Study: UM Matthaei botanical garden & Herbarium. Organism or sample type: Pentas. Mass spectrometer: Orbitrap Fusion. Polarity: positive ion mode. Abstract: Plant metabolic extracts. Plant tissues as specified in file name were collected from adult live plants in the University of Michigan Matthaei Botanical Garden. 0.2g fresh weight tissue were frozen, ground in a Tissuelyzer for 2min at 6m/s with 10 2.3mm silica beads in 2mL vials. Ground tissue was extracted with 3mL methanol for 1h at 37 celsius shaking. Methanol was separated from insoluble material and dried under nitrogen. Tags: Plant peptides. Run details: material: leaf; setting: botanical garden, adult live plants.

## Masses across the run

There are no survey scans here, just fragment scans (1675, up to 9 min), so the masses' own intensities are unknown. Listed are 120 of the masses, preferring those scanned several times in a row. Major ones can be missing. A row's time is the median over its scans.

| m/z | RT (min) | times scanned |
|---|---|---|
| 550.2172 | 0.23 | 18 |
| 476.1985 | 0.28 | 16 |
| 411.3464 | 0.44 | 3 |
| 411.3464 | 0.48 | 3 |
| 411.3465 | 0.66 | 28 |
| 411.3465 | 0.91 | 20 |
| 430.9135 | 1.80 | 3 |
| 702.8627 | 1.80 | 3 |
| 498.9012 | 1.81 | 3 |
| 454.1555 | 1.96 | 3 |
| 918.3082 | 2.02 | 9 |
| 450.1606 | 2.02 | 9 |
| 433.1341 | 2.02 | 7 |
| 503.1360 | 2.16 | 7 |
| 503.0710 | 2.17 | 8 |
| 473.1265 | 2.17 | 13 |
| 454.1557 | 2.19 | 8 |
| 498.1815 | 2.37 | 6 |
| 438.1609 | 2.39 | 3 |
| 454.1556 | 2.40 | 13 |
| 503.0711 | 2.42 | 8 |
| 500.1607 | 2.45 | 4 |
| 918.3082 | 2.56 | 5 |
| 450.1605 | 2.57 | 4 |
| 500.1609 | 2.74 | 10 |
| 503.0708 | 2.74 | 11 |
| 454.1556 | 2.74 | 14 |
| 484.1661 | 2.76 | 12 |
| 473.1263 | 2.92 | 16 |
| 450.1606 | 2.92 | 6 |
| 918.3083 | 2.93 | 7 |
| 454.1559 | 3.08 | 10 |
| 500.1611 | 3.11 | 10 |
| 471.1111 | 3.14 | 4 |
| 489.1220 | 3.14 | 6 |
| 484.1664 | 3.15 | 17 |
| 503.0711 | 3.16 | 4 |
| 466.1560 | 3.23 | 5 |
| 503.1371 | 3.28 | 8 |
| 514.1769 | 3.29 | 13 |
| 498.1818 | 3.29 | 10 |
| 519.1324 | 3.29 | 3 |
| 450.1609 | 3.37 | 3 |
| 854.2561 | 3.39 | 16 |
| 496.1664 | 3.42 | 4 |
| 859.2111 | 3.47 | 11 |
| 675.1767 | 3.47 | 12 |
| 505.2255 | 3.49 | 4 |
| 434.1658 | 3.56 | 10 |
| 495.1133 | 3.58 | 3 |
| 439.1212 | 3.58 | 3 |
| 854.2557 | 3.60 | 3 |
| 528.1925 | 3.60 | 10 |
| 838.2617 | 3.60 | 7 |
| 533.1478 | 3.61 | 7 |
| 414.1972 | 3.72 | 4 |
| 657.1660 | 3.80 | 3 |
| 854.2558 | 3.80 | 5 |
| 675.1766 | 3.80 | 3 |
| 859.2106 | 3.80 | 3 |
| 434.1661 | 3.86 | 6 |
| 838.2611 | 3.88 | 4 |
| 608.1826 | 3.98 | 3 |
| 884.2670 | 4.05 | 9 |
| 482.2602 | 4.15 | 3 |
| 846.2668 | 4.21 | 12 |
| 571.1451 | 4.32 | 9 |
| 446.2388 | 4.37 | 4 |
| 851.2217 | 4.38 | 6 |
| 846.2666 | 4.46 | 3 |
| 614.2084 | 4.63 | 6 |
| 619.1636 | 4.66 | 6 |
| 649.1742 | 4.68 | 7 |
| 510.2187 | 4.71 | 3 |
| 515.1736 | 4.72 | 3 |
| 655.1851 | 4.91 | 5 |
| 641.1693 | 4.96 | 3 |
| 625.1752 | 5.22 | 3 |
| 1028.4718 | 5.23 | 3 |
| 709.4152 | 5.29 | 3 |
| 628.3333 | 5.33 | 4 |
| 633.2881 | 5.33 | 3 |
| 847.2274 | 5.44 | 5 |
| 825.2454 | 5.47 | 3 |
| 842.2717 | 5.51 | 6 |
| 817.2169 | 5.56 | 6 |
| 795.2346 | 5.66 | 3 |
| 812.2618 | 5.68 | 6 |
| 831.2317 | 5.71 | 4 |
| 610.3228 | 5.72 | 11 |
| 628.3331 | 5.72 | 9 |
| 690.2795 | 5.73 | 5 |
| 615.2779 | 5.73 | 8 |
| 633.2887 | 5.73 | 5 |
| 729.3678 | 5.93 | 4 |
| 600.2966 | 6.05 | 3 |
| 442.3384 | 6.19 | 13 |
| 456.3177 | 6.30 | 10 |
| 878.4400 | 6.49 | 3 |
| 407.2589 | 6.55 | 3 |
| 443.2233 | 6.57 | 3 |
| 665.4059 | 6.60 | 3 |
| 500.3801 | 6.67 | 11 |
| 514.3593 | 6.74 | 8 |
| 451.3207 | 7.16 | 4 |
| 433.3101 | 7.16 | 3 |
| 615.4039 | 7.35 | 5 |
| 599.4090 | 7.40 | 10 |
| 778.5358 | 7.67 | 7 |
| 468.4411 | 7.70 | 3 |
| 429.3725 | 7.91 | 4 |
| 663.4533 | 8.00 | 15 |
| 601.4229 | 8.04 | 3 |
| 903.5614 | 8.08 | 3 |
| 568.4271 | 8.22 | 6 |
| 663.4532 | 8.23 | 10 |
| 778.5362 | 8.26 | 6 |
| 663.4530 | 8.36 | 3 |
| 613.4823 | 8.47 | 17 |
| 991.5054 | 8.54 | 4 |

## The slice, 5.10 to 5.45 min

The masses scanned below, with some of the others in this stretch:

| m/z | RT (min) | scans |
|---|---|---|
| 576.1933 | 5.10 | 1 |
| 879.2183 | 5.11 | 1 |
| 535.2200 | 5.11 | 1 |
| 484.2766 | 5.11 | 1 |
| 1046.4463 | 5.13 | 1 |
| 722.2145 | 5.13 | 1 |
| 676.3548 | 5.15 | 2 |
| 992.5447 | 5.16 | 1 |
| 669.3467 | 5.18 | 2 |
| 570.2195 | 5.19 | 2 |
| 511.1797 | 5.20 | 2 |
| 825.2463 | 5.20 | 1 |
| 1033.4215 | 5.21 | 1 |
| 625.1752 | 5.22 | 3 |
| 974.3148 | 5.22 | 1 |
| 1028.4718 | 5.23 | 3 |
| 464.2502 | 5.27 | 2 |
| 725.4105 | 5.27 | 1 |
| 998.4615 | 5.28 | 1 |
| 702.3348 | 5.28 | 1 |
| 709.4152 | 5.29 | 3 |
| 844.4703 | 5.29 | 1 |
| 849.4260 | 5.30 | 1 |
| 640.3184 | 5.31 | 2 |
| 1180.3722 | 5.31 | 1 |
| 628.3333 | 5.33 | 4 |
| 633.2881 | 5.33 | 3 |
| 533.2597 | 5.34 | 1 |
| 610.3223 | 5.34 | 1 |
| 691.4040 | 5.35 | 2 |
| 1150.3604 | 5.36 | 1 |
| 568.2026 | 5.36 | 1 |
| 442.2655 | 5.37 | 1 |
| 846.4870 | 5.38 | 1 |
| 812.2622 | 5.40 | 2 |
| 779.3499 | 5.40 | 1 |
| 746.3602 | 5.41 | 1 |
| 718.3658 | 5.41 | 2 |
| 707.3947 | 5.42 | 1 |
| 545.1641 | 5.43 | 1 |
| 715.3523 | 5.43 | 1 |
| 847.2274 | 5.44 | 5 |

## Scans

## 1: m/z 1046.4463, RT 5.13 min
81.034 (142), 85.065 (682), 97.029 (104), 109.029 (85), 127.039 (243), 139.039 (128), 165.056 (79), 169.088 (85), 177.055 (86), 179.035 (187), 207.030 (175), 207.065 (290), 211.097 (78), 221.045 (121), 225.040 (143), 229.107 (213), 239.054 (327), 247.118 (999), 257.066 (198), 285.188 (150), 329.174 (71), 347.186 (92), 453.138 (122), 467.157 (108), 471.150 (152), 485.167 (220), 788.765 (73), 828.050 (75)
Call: Small ions: 139.039 C7H7O3+, 127.039 C6H7O3+, 109.029 C6H5O2+, 97.029 C5H5O2+, 85.065 C5H9O+, 81.034 C5H5O+.

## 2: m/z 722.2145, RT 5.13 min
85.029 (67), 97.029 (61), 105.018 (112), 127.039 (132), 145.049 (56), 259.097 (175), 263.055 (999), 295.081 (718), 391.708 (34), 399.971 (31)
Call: Ion C29H40NO20+; neutral C29H36O20, RDBE 12; structure open.
Peak assignments: 85.029: C4H5O2+ | 97.029: C5H5O2+ | 105.018: C3H5O4+ | 127.039: C6H7O3+ | 145.049: C6H9O4+ | 259.097: C15H15O4+ | 263.055: C13H11O6+ | 295.081: C14H15O7+

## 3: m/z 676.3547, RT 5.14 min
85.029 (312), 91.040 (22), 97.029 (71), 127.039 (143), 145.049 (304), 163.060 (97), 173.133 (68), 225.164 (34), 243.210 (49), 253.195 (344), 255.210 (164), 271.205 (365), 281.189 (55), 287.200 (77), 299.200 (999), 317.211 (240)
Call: Likely formula C32H50O14 ([M+NH4]+, ion C32H54NO14+). Estimated probability 0.98. Class: Prenol lipids.
Peak assignments: 85.029: C4H5O2+ | 97.029: C5H5O2+ | 127.039: C6H7O3+ | 145.049: C6H9O4+ | 163.060: C6H11O5+ | 173.133: C13H17+ | 243.210: C18H27+ | 253.195: C19H25+ | 255.210: C19H27+ | 271.205: C19H27O+ | 281.189: C20H25O+ | 287.200: C19H27O2+ | 299.200: C20H27O2+ | 317.211: C20H29O3+

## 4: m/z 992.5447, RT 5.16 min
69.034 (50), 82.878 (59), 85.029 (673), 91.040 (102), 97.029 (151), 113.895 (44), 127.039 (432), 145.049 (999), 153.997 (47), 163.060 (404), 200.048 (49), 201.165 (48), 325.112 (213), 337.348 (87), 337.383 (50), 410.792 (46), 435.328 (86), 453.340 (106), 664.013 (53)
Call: Likely formula C48H78O20 ([M+NH4]+, ion C48H82NO20+). Estimated probability 0.97. Class: Prenol lipids.
Peak assignments: 69.034: C4H5O+ | 85.029: C4H5O2+ | 91.040: C3H7O3+ | 97.029: C5H5O2+ | 127.039: C6H7O3+ | 145.049: C6H9O4+ | 163.060: C6H11O5+ | 201.165: C15H21+ | 325.112: C12H21O10+ | 337.348: C23H45O+ | 337.383: C24H49+ | 435.328: C30H43O2+ | 453.340: C33H43N+•

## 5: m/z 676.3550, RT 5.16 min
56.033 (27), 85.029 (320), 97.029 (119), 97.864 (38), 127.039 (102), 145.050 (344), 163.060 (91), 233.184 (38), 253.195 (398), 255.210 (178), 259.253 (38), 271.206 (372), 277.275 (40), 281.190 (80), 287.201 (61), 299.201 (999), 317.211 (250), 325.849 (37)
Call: Likely formula C32H50O14 ([M+NH4]+, ion C32H54NO14+). Estimated probability 0.98.
Peak assignments: 85.029: C4H5O2+ | 97.029: C5H5O2+ | 127.039: C6H7O3+ | 145.050: C6H9O4+ | 163.060: C6H11O5+ | 253.195: C19H25+ | 255.210: C19H27+ | 271.206: C19H27O+ | 281.190: C20H25O+ | 287.201: C19H27O2+ | 299.201: C20H27O2+ | 317.211: C20H29O3+

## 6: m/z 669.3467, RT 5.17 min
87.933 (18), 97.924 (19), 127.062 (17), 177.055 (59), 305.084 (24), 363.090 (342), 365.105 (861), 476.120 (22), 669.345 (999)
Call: Ion formula probably C32H54NaO13+. Estimated probability 0.81.
Peak assignments: 177.055: C10H9O3+ | 363.090: C12H20NaO11+ | 365.105: C12H22NaO11+ | 669.345: C32H54NaO13+ (precursor)

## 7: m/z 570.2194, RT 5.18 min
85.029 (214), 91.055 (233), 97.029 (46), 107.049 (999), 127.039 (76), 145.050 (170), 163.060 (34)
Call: [M+NH4]+ of C26H32O13; a weak lead is O=C(OCc1ccccc1)c1ccccc1OC1OC(COC2OC(CO)C(O)C(O)C2O)C(O)C(O)C1O or something close to it. Estimated probability 0.52.
Candidates for C26H32O13 [M+NH4]+, with the chance of each: O=C(OCc1ccccc1)c1ccccc1OC1OC(COC2OC(CO)C(O)C(O)C2O)C(O)C(O)C1O (18%) | none of these (82%)
Peak assignments: 85.029: C4H5O2+ | 91.055: C7H7+ | 97.029: C5H5O2+ | 107.049: C7H7O+ | 127.039: C6H7O3+ | 145.050: C6H9O4+

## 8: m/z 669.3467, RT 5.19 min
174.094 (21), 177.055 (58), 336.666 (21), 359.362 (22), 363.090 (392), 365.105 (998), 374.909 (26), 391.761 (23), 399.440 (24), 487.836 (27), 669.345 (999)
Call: Ion formula probably C32H54NaO13+. Estimated probability 0.81. Class: Prenol lipids.
Peak assignments: 177.055: C10H9O3+ | 363.090: C12H20NaO11+ | 365.105: C12H22NaO11+ | 669.345: C32H54NaO13+ (precursor)

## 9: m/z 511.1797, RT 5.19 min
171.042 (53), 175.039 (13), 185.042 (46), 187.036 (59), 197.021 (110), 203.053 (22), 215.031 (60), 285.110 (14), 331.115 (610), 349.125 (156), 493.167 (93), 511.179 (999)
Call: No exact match. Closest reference: Asperulosidic acid, CC(=O)OCC1=CC(O)C2C(C(=O)O)=COC(OC3OC(CO)C(O)C(O)C3O)C12 ([M+Na]+ 455.1160), shifted by +56.0626 (+C4H8). Formula C22H32O12, [M+Na]+. Treat the relationship as a lead only.
Peak assignments: 171.042: C9H8NaO2+ | 175.039: C10H7O3+ | 185.042: C6H10NaO5+ | 187.036: C9H8NaO3+ | 197.021: C10H6NaO3+ | 203.053: C6H12NaO6+ | 215.031: C10H8NaO4+ | 285.110: C15H18NaO4+ | 331.115: C16H20NaO6+ | 349.125: C16H22NaO7+ | 493.167: C22H30NaO11+ (loss of H2O) | 511.179: C22H32NaO12+ (precursor)

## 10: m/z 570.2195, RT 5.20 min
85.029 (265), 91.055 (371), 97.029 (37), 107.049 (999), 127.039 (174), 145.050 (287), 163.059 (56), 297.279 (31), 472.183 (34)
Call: [M+NH4]+ of C26H32O13; a weak lead is O=C(OCc1ccccc1)c1ccccc1OC1OC(COC2OC(CO)C(O)C(O)C2O)C(O)C(O)C1O or something close to it. Estimated probability 0.52.
Candidates for C26H32O13 [M+NH4]+, with the chance of each: O=C(OCc1ccccc1)c1ccccc1OC1OC(COC2OC(CO)C(O)C(O)C2O)C(O)C(O)C1O (18%) | none of these (82%)
Peak assignments: 85.029: C4H5O2+ | 91.055: C7H7+ | 107.049: C7H7O+ | 127.039: C6H7O3+ | 145.050: C6H9O4+ | 163.059: C6H11O5+

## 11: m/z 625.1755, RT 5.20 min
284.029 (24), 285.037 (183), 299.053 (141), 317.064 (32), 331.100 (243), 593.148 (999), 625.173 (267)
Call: Ion formula C28H33O16+; adduct and structure open. A better scan would help confirm this.

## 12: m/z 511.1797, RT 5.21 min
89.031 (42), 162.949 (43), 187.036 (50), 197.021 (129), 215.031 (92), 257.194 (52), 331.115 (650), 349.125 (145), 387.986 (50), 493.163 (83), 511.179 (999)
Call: Likely formula C22H32O12 ([M+Na]+, ion C22H32NaO12+). Estimated probability 0.76.
Peak assignments: 187.036: C9H8NaO3+ | 197.021: C10H6NaO3+ | 215.031: C10H8NaO4+ | 331.115: C16H20NaO6+ | 349.125: C16H22NaO7+ | 511.179: C22H32NaO12+ (precursor)

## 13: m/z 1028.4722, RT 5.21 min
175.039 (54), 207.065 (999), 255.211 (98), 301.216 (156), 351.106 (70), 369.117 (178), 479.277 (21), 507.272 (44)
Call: Likely formula C49H70O22 ([M+NH4]+, ion C49H74NO22+). Estimated probability 0.88. Class: Prenol lipids.
Peak assignments: 175.039: C10H7O3+ | 207.065: C11H11O4+ | 255.211: C19H27+ | 301.216: C20H29O2+ | 351.106: C17H19O8+ | 369.117: C17H21O9+

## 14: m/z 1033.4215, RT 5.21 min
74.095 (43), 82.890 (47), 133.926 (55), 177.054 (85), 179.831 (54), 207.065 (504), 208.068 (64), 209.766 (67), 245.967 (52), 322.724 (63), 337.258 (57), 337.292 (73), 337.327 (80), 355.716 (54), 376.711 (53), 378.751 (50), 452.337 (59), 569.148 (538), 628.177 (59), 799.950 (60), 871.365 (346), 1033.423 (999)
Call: Likely formula C49H70O22 ([M+Na]+, ion C49H70NaO22+). Another ion of the same compound would help confirm this. Estimated probability 0.82.
Peak assignments: 177.054: C10H9O3+ | 207.065: C11H11O4+ | 337.258: C17H37O6+ | 1033.423: C49H70NaO22+ (precursor)

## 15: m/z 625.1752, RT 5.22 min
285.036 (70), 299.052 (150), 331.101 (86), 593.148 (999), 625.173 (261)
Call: Ion formula C28H33O16+; adduct and structure open. A better scan would help confirm this.

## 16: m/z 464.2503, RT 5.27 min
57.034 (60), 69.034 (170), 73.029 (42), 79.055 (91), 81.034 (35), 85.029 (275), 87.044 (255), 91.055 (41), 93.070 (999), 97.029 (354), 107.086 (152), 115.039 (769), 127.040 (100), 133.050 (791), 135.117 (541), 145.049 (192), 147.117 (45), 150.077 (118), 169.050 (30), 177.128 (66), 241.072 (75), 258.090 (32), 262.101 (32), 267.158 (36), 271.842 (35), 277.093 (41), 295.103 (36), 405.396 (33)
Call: Likely formula C21H34O10 ([M+NH4]+, ion C21H38NO10+). Estimated probability 0.99.
Candidates for C21H34O10 [M+NH4]+, with the chance of each: CC1(C)C2CC=C(COC3OC(COC4OCC(O)(CO)C4O)C(O)C(O)C3O)C1C2 (7%) | CC1(C)C2CC=C(COC3OC(COC4OC(CO)C(O)C4O)C(O)C(O)C3O)C1C2 (6%) | CC1(C)C2C=C(COC3OC(COC4OCC(O)(CO)C4O)C(O)C(O)C3O)CC1C2 (6%) | CC1(C)C2CC=C(COC3OC(COC4OCC(O)C(O)C4O)C(O)C(O)C3O)C1C2 (5%) | none of these (76%)
Peak assignments: 57.034: C3H5O+ | 69.034: C4H5O+ | 73.029: C3H5O2+ | 79.055: C6H7+ | 85.029: C4H5O2+ | 87.044: C4H7O2+ | 91.055: C7H7+ | 93.070: C7H9+ | 97.029: C5H5O2+ | 107.086: C8H11+ | 115.039: C5H7O3+ | 127.040: C6H7O3+ | 133.050: C5H9O4+ | 135.117: C10H15+ | 145.049: C6H9O4+ | 147.117: C11H15+ | 150.077: C5H12NO4+ | 177.128: C12H17O+ | 241.072: C11H13O6+ | 277.093: C11H17O8+

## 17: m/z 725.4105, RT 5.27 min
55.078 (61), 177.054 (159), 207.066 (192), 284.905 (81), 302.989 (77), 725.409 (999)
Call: Ion formula probably C38H61O13+. Estimated probability 0.81.
Peak assignments: 177.054: C10H9O3+ | 207.066: C11H11O4+ | 725.409: C38H61O13+ (precursor)

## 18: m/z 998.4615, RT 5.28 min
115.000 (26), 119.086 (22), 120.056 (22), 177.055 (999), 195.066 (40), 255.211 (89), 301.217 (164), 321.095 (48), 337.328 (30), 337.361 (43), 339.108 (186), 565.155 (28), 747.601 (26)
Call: Ion formula probably C48H72NO21+. Estimated probability 0.70.
Peak assignments: 177.055: C10H9O3+ | 195.066: C10H11O4+ | 255.211: C19H27+ | 301.217: C20H29O2+ | 339.108: C16H19O8+

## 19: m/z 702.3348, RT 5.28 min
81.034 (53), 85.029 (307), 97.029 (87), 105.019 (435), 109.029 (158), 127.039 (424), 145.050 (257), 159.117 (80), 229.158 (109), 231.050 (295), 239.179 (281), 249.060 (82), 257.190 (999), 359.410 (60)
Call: Likely formula C33H48O15 ([M+NH4]+, ion C33H52NO15+). Estimated probability 0.99. Class: Prenol lipids.
Peak assignments: 81.034: C5H5O+ | 85.029: C4H5O2+ | 97.029: C5H5O2+ | 105.019: C3H5O4+ | 109.029: C6H5O2+ | 127.039: C6H7O3+ | 145.050: C6H9O4+ | 159.117: C12H15+ | 229.158: C16H21O+ | 231.050: C9H11O7+ | 239.179: C18H23+ | 249.060: C9H13O8+ | 257.190: C18H25O+

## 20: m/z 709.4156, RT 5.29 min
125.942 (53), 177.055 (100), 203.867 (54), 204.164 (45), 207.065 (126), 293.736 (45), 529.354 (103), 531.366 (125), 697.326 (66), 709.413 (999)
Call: Likely formula C38H60O12 ([M+H]+, ion C38H61O12+). A better scan would help confirm this. Estimated probability 0.71.
Peak assignments: 177.055: C10H9O3+ | 207.065: C11H11O4+ | 529.354: C32H49O6+ | 531.366: C32H51O6+ | 709.413: C38H61O12+ (precursor)

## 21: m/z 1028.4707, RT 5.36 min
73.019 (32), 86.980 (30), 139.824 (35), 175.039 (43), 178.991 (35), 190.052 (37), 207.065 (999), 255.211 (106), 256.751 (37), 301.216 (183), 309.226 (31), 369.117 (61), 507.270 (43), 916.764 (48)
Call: Likely formula C49H70O22 ([M+NH4]+, ion C49H74NO22+). Estimated probability 0.87. Class: Prenol lipids.
Peak assignments: 175.039: C10H7O3+ | 207.065: C11H11O4+ | 255.211: C19H27+ | 301.216: C20H29O2+ | 369.117: C17H21O9+ | 507.270: C38H35O+

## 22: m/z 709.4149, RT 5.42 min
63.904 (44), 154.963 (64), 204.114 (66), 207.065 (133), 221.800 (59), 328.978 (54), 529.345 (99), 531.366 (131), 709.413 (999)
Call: Ion formula probably C38H61O12+. A better scan would help confirm this. Estimated probability 0.86.
Peak assignments: 204.114: C13H16O2+• | 207.065: C11H11O4+ | 531.366: C32H51O6+ | 709.413: C38H61O12+ (precursor)

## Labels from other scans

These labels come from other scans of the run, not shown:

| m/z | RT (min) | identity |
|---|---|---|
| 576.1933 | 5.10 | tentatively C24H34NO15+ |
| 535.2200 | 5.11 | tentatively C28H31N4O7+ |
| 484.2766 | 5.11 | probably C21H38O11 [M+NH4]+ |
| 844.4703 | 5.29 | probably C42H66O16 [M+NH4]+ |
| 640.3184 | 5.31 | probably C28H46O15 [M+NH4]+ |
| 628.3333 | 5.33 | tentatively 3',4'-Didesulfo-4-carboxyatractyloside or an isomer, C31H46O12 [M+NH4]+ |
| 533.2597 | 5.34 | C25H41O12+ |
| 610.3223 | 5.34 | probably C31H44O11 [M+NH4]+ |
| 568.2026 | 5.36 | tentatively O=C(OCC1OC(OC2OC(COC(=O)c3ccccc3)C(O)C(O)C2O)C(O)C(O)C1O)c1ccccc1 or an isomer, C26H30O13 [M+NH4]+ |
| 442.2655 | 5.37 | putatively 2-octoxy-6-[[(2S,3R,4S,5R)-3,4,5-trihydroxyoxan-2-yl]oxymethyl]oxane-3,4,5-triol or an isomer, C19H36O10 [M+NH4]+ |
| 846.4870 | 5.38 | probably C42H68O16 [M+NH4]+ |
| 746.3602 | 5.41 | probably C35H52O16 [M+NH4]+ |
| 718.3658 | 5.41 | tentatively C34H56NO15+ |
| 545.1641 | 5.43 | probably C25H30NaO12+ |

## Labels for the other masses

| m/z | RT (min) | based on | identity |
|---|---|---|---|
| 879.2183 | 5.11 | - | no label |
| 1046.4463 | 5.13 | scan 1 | no label |
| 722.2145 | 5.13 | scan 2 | C29H40NO20+ |
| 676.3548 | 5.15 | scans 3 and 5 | probably C32H50O14 [M+NH4]+ |
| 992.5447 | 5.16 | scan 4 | probably C48H78O20 [M+NH4]+ |
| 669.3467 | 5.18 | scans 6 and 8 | tentatively C32H54NaO13+ |
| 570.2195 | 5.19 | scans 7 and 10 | tentatively O=C(OCc1ccccc1)c1ccccc1OC1OC(COC2OC(CO)C(O)C(O)C2O)C(O)C(O)C1O or an isomer, C26H32O13 [M+NH4]+ |
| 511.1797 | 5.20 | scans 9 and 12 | probably C22H32O12 [M+Na]+ |
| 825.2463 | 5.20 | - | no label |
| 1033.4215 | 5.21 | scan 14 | probably C49H70O22 [M+Na]+ |
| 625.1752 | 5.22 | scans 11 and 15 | probably C28H33O16+ |
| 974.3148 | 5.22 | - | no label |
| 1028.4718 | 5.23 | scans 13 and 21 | probably C49H70O22 [M+NH4]+ |
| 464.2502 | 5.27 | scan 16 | probably C21H34O10 [M+NH4]+ |
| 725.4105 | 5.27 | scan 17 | tentatively C38H61O13+ |
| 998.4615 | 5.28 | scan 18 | tentatively C48H72NO21+ |
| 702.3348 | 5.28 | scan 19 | probably C33H48O15 [M+NH4]+ |
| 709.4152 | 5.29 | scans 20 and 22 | probably C38H60O12 [M+H]+ |
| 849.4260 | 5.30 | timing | probably [M+Na]+ of the molecule that gives 844.4703 (C42H66O16) |
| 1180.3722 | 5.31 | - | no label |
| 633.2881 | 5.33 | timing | probably [M+Na]+ of the molecule that gives 628.3333 (tentatively 3',4'-Didesulfo-4-carboxyatractyloside or an isomer) |
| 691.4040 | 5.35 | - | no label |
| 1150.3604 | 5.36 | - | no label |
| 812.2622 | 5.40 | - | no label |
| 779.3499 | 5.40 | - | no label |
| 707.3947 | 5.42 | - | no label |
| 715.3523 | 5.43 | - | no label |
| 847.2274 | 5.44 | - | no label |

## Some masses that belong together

- At 5.29 min, 2 masses probably come from one molecule, C42H66O16: 844.4703 [M+NH4]+ and 849.4260 [M+Na]+.
- At 5.33 min, 2 masses probably come from one molecule, tentatively 3',4'-Didesulfo-4-carboxyatractyloside or an isomer (C31H46O12): 628.3333 [M+NH4]+ and 633.2881 [M+Na]+.